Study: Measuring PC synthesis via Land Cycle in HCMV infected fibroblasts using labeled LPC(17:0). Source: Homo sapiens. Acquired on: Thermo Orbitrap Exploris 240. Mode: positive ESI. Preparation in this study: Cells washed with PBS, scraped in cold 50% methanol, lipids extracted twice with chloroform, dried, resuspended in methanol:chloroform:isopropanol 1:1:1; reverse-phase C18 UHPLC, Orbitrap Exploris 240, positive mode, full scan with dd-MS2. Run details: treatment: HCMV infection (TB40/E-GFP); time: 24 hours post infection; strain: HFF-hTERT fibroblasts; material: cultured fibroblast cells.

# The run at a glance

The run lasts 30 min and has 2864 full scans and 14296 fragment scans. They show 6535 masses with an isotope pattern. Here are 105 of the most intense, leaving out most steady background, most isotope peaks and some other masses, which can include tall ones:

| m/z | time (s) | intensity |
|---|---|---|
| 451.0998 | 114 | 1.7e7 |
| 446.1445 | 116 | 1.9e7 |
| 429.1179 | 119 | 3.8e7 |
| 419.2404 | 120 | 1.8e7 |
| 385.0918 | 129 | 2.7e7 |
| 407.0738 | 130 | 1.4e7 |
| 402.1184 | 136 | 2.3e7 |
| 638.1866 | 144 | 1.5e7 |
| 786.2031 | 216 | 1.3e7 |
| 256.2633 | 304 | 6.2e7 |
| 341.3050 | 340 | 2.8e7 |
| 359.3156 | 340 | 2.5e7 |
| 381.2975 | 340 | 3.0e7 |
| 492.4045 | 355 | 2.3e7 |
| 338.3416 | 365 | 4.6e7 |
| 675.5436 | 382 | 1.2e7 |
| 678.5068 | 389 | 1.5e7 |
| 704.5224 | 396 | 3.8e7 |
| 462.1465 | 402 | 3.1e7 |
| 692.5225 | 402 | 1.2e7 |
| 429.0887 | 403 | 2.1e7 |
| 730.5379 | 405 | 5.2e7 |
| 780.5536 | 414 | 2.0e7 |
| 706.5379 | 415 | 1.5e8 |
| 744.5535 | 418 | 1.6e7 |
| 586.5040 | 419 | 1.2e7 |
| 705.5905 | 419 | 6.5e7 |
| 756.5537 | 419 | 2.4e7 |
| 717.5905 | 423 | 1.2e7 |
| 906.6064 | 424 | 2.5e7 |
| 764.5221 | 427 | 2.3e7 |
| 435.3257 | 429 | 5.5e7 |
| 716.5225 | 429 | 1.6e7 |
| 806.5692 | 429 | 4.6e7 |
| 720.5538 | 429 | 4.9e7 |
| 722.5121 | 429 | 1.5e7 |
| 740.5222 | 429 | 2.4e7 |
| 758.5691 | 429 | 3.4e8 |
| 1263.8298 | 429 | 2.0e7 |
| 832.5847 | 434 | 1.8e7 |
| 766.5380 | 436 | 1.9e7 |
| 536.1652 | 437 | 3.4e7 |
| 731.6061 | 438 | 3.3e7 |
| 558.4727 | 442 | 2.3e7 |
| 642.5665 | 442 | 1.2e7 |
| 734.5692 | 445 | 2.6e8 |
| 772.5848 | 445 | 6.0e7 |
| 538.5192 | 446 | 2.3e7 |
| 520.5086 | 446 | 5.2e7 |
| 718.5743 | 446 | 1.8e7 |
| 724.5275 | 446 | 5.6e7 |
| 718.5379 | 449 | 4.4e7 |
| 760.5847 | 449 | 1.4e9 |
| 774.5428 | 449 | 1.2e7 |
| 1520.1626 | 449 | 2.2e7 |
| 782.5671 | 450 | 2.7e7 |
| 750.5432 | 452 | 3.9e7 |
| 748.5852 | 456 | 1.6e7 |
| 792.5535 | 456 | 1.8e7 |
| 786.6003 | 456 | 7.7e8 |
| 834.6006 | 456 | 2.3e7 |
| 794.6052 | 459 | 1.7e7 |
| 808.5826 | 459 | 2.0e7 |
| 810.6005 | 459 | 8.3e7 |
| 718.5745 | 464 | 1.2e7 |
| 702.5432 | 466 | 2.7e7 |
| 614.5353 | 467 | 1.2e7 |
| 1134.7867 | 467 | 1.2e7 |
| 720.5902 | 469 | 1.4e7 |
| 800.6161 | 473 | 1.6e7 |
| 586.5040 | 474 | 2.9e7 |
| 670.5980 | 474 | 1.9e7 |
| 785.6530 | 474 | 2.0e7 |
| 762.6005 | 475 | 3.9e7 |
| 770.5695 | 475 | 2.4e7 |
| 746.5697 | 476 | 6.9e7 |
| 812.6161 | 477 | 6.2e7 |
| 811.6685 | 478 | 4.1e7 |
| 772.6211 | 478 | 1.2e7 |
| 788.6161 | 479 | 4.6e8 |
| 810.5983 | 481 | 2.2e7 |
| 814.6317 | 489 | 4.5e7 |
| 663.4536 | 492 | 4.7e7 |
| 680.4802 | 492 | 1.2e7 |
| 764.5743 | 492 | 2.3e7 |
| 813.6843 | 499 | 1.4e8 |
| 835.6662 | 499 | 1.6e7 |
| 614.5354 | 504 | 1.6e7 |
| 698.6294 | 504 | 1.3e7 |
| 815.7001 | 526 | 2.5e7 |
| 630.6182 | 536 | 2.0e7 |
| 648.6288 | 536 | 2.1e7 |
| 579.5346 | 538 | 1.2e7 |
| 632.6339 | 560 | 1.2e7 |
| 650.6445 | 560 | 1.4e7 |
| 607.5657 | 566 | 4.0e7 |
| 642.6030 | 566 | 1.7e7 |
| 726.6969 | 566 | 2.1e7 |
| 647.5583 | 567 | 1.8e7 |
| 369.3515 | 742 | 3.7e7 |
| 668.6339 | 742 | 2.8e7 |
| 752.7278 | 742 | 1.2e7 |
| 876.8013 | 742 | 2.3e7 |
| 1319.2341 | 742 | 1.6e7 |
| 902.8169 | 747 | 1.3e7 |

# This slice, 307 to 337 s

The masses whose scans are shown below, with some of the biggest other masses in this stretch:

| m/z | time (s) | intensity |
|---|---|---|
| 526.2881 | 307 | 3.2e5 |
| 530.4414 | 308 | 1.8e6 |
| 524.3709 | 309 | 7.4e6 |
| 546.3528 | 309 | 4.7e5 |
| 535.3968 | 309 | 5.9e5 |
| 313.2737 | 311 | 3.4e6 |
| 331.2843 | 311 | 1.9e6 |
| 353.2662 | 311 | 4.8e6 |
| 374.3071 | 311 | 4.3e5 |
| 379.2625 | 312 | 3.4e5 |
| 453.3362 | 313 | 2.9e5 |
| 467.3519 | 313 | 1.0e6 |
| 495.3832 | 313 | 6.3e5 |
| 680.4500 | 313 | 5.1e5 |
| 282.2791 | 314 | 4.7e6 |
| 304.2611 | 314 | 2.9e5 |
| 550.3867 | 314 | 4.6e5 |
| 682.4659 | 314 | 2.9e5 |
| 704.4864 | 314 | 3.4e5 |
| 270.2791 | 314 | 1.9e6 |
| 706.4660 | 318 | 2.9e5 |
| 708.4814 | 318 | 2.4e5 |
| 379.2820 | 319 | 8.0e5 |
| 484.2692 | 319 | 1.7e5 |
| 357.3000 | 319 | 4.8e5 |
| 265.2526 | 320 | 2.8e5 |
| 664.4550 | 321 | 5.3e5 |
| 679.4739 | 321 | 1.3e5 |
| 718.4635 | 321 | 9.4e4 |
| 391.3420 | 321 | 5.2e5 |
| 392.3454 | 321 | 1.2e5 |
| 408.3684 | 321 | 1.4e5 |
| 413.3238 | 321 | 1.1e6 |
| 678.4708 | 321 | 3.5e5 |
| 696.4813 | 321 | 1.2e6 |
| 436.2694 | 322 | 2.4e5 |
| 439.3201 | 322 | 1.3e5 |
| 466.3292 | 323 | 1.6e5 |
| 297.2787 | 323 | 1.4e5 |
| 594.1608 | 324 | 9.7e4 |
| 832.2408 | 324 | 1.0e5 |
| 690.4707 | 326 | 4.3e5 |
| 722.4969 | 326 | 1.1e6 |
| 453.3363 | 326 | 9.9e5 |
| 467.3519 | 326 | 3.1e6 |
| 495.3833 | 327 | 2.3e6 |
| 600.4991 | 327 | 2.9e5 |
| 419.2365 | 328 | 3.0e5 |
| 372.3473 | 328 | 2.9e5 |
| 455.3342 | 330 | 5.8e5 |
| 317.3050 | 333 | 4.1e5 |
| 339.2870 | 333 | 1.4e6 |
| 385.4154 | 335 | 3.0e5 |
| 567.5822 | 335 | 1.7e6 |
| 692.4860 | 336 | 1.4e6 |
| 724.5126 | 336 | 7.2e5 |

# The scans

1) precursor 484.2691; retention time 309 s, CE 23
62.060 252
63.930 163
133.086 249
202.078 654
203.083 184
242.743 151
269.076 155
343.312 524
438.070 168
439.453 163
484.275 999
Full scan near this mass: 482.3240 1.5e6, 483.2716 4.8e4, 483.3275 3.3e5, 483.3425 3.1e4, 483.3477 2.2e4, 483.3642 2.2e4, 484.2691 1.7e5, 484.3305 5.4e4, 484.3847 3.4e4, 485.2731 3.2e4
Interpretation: Unknown.

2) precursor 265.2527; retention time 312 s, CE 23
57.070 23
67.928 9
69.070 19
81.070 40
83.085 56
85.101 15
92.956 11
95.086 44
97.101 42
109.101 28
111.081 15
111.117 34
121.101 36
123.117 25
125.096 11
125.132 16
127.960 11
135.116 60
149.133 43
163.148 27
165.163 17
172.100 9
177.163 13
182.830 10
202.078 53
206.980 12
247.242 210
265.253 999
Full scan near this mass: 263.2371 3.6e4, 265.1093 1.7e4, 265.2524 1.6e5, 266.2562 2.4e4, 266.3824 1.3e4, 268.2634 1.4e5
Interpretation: Composition C18H33O+; not identified further. Class: Fatty Acyls.
Annotated peaks:
57.070 C4H9+
69.070 C5H9+ (loss of C13H24O)
81.070 C6H9+ (loss of C12H24O)
83.085 C6H11+ (loss of C12H22O)
85.101 C6H13+ (loss of C12H20O)
95.086 C7H11+ (loss of C11H22O)
97.101 C7H13+ (loss of C11H20O)
109.101 C8H13+ (loss of C10H20O)
111.081 C7H11O+ (loss of C11H22)
111.117 C8H15+ (loss of C10H18O)
121.101 C9H13+ (loss of C9H20O)
123.117 C9H15+ (loss of C9H18O)
125.096 C8H13O+ (loss of C10H20)
125.132 C9H17+ (loss of C9H16O)
135.116 C10H15+ (loss of C8H18O)
149.133 C11H17+ (loss of C7H16O)
163.148 C12H19+ (loss of C6H14O)
165.163 C12H21+ (loss of C6H12O)
177.163 C13H21+ (loss of C5H12O)
247.242 C18H31+ (loss of H2O)
265.253 precursor

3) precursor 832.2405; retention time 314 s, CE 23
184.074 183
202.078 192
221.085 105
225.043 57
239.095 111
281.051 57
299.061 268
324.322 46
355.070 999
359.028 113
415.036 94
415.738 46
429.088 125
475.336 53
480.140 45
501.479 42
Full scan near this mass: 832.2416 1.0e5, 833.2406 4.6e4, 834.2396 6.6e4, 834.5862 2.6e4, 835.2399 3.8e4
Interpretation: Reads as siloxane background ion.

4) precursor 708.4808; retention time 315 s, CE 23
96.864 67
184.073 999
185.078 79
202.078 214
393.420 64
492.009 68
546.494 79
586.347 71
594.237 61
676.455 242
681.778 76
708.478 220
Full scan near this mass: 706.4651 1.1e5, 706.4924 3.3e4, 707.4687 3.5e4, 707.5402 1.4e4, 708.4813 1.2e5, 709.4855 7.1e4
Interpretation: Tentative composition C36H71NO10P+. A better scan would help confirm this.
Annotated peaks:
184.073 C5H15NO4P+
676.455 C35H67NO9P+ (loss of CH4O)
708.478 precursor

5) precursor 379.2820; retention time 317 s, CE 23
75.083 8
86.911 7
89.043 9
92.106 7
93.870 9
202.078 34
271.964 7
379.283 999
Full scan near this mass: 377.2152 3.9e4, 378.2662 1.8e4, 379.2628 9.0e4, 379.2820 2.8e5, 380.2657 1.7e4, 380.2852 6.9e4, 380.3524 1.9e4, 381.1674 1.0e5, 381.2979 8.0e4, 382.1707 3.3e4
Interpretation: Composition C21H40NaO4+; not identified further. Another ion of the same compound would help confirm this.

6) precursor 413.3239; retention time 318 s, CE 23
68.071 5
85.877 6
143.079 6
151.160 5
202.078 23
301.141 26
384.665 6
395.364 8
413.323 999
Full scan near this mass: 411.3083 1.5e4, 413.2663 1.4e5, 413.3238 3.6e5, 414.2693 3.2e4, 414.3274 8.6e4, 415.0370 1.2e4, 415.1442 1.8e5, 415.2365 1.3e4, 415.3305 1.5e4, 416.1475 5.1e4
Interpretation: Composition C22H46NaO5+; not identified further. Another ion of the same compound would help confirm this.

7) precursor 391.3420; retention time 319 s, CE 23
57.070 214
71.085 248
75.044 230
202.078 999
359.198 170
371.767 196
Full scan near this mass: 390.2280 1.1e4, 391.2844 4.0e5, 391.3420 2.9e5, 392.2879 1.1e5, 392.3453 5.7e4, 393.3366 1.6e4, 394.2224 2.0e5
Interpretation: Comes out with scan 6, and the two masses fit one molecule, C22H46O5, as [M+Na]+ there and [M+H]+ here. So this ion is probably C22H47O5+.

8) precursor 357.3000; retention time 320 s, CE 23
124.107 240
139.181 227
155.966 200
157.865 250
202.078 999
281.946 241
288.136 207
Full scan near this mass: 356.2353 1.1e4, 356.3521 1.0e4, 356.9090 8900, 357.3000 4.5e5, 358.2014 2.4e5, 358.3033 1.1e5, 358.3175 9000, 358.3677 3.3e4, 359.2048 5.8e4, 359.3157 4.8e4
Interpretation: Tentative composition C21H41O4+. A better scan would help confirm this. Much of the strong signal is not assigned to this ion.

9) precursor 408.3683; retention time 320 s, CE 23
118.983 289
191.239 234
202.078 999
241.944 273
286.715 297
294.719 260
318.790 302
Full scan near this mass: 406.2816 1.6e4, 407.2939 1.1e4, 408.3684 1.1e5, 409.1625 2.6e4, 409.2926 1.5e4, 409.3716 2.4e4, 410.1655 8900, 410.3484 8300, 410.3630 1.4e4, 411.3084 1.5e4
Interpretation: Elutes with scan 6, and the two masses fit one molecule, C22H46O5, as [M+Na]+ there and [M+NH4]+ here. That would make the ion C22H50NO5+.

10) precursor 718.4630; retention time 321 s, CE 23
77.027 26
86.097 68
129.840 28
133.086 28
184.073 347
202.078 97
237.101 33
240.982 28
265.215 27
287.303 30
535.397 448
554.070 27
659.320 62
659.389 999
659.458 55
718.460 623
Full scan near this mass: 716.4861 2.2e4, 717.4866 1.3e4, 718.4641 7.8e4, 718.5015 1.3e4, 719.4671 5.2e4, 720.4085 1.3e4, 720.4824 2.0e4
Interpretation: Tentatively the lipid PC 27:0;O2 (C35H70NO10P, [M+Na]+).
Annotated peaks:
86.097 C5H12N+
535.397 C30H56NaO6+ (loss of C5H14NO4P)
659.389 C32H61NaO10P+ (loss of C3H9N)
718.460 precursor

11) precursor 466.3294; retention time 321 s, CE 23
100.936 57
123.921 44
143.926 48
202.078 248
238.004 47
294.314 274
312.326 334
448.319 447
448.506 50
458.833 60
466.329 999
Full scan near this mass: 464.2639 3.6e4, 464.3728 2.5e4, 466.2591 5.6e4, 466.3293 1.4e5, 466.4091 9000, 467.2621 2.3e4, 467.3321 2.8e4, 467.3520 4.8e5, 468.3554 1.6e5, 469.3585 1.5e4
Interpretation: C23H49NO6P+; most likely C23H48NO6P as [M+H]+. No structure assigned.
Annotated peaks:
312.326 C20H42NO+ (loss of C3H7O5P)
448.319 C23H47NO5P+ (loss of H2O)
466.329 precursor

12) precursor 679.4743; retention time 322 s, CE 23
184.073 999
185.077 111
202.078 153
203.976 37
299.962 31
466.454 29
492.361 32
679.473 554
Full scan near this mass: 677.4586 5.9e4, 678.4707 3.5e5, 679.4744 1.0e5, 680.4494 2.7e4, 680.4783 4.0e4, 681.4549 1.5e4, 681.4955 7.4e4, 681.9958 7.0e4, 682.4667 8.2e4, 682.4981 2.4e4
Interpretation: Tentative composition C35H69NO9P+. The selected precursor is its M+1 isotope peak.

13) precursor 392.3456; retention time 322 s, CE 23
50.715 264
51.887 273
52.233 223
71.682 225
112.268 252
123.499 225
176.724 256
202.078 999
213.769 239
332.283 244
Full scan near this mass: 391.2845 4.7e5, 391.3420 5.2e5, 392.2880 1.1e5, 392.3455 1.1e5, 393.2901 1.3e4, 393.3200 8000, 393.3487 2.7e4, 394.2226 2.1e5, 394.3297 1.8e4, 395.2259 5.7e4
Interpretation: Tentative composition C22H47O5+. The selected precursor is its M+1 isotope peak.

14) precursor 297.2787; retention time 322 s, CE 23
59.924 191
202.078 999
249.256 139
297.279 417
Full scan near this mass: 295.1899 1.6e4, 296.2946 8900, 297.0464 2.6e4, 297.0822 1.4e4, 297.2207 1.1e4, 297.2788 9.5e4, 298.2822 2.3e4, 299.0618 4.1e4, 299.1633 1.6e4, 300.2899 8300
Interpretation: Composition C19H37O2+; not identified further. A better scan would help confirm this.

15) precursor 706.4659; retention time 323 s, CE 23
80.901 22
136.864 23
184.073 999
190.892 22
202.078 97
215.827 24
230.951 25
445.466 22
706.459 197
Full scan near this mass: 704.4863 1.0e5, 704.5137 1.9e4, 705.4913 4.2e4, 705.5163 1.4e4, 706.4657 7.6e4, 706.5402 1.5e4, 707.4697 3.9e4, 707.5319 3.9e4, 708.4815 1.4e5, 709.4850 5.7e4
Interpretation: Tentative composition C36H69NO10P+.
Annotated peaks:
184.073 C5H15NO4P+
706.459 precursor

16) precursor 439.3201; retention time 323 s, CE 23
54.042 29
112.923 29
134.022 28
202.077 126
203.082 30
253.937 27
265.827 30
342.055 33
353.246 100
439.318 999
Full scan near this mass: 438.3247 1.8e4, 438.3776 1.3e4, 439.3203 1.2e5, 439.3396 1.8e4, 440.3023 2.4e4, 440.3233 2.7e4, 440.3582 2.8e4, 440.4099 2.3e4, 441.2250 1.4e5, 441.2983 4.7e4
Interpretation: Tentative composition C29H43O3+. A better scan would help confirm this.

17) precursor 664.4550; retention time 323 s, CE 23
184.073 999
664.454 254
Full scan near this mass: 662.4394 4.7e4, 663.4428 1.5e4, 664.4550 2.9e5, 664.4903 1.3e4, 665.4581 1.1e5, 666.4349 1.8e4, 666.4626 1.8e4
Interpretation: Composition C34H67NO9P+; not identified further. Class: Glycerophospholipids.
Annotated peaks:
184.073 C5H15NO4P+
664.454 precursor

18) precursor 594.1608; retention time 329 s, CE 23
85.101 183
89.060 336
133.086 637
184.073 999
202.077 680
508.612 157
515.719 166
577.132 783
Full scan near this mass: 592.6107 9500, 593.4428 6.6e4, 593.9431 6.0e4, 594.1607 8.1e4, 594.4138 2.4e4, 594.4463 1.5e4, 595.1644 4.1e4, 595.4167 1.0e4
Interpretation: Ranked ion formulas (unconfirmed): C30H28NO12+ 0.90. If right, neutral C30H24O12, [M+NH4]+. Under C30H28NO12+: assigned ions: 577.132 C30H25O12+, 133.086 C6H13O3+, 89.060 C4H9O2+, 85.101 C6H13+. The spectrum may be mixed.

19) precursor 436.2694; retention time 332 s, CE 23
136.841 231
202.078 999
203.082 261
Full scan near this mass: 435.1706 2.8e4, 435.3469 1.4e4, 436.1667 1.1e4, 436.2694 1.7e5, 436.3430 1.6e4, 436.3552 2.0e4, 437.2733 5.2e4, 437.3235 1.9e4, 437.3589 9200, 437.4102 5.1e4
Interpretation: Tentative composition C24H38NO6+.
Ranked candidates for C24H34O6 [M+NH4]+:
COCC(Cc1ccc(OC)c(OC)c1)C(COC)Cc1ccc(OC)c(OC)c1, p=10%
something else, p=90%
Annotated peaks:
202.078 C16H10+•

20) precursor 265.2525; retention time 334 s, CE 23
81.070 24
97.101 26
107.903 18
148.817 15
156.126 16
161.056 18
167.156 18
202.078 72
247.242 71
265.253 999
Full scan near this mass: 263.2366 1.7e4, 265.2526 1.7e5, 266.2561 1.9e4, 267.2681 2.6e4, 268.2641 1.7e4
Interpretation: Tentative composition C18H33O+.

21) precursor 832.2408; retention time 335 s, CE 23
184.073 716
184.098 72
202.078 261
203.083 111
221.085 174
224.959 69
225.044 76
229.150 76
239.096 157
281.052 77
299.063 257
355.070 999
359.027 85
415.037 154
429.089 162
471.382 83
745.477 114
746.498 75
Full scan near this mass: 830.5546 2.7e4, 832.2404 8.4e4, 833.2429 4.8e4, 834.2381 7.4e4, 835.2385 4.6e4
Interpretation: Reads as siloxane background ion.

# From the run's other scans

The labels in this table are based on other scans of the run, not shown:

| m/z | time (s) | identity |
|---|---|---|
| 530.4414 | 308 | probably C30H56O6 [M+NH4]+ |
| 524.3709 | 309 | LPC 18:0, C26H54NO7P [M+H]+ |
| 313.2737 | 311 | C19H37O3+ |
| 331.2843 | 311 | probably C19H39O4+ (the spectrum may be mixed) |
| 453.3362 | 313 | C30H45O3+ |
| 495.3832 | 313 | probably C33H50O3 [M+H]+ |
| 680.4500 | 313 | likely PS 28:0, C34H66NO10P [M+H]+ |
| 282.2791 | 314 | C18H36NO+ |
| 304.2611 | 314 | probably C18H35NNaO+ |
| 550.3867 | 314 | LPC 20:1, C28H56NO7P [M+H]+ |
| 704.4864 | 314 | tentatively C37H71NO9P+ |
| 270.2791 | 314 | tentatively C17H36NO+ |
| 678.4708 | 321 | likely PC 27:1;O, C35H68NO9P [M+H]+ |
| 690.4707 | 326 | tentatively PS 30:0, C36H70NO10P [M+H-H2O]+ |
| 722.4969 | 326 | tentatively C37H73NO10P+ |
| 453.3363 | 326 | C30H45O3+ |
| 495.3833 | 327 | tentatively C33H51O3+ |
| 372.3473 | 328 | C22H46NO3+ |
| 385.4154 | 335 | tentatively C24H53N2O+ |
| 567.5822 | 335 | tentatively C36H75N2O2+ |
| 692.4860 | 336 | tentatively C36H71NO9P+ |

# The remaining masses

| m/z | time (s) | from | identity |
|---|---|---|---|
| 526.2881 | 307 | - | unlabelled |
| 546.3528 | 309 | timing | probably [M+Na]+ of the molecule that gives 524.3709 (LPC 18:0) |
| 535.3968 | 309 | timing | probably [M+Na]+ of the molecule that gives 530.4414 (C30H56O6) |
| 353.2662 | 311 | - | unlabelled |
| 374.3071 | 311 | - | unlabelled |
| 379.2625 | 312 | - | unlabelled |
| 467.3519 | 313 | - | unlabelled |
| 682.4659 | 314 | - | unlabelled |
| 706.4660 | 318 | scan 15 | tentatively C36H69NO10P+ |
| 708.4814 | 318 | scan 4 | tentatively C36H71NO10P+ |
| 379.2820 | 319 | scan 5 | probably C21H40NaO4+ |
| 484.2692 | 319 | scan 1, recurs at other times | unlabelled (perhaps background, or a peak's tail) |
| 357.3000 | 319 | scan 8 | tentatively C21H41O4+ (the spectrum may be mixed) |
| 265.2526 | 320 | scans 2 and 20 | C18H33O+ |
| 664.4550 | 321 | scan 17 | C34H67NO9P+ |
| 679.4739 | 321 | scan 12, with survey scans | probably an isotope peak of 678.4708 |
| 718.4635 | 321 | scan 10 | tentatively PC 27:0;O2, C35H70NO10P [M+Na]+ |
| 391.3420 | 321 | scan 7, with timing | probably [M+H]+ of the molecule that gives 413.3238 (C22H46O5) |
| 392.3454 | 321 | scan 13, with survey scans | probably an isotope peak of 391.3420 |
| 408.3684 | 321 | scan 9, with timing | probably [M+NH4]+ of the molecule that gives 413.3238 (C22H46O5) |
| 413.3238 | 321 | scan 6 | probably C22H46NaO5+, which with 391.3420 and 408.3684 fits [M+Na]+ of C22H46O5 |
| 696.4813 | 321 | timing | probably [M+H]+ of the molecule that gives 718.4635 (tentatively PC 27:0;O2) |
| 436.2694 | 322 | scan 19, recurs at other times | tentatively C24H38NO6+ (perhaps background, or a peak's tail) |
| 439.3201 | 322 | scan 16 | tentatively C29H43O3+ |
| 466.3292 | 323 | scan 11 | probably C23H48NO6P [M+H]+ |
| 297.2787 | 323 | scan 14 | probably C19H37O2+ |
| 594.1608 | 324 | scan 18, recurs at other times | unlabelled (perhaps background, or a peak's tail) |
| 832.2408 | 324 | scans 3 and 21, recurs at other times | probably a siloxane background ion (perhaps background, or a peak's tail) |
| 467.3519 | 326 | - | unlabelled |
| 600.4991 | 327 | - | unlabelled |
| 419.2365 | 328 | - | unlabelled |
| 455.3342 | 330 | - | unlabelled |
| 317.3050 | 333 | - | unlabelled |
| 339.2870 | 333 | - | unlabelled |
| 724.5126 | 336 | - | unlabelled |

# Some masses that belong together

- At 308 s, 2 masses probably come from one molecule, C30H56O6: 530.4414 [M+NH4]+ and 535.3968 [M+Na]+.
- At 309 s, 2 masses probably come from one molecule, LPC 18:0 (C26H54NO7P): 524.3709 [M+H]+ and 546.3528 [M+Na]+.
- At 321 s, 2 masses probably come from one molecule, tentatively PC 27:0;O2 (C35H70NO10P): 718.4635 [M+Na]+ and 696.4813 [M+H]+.
- At 321 s, 3 masses probably come from one molecule, C22H46O5: 413.3238 [M+Na]+, 391.3420 [M+H]+ and 408.3684 [M+NH4]+.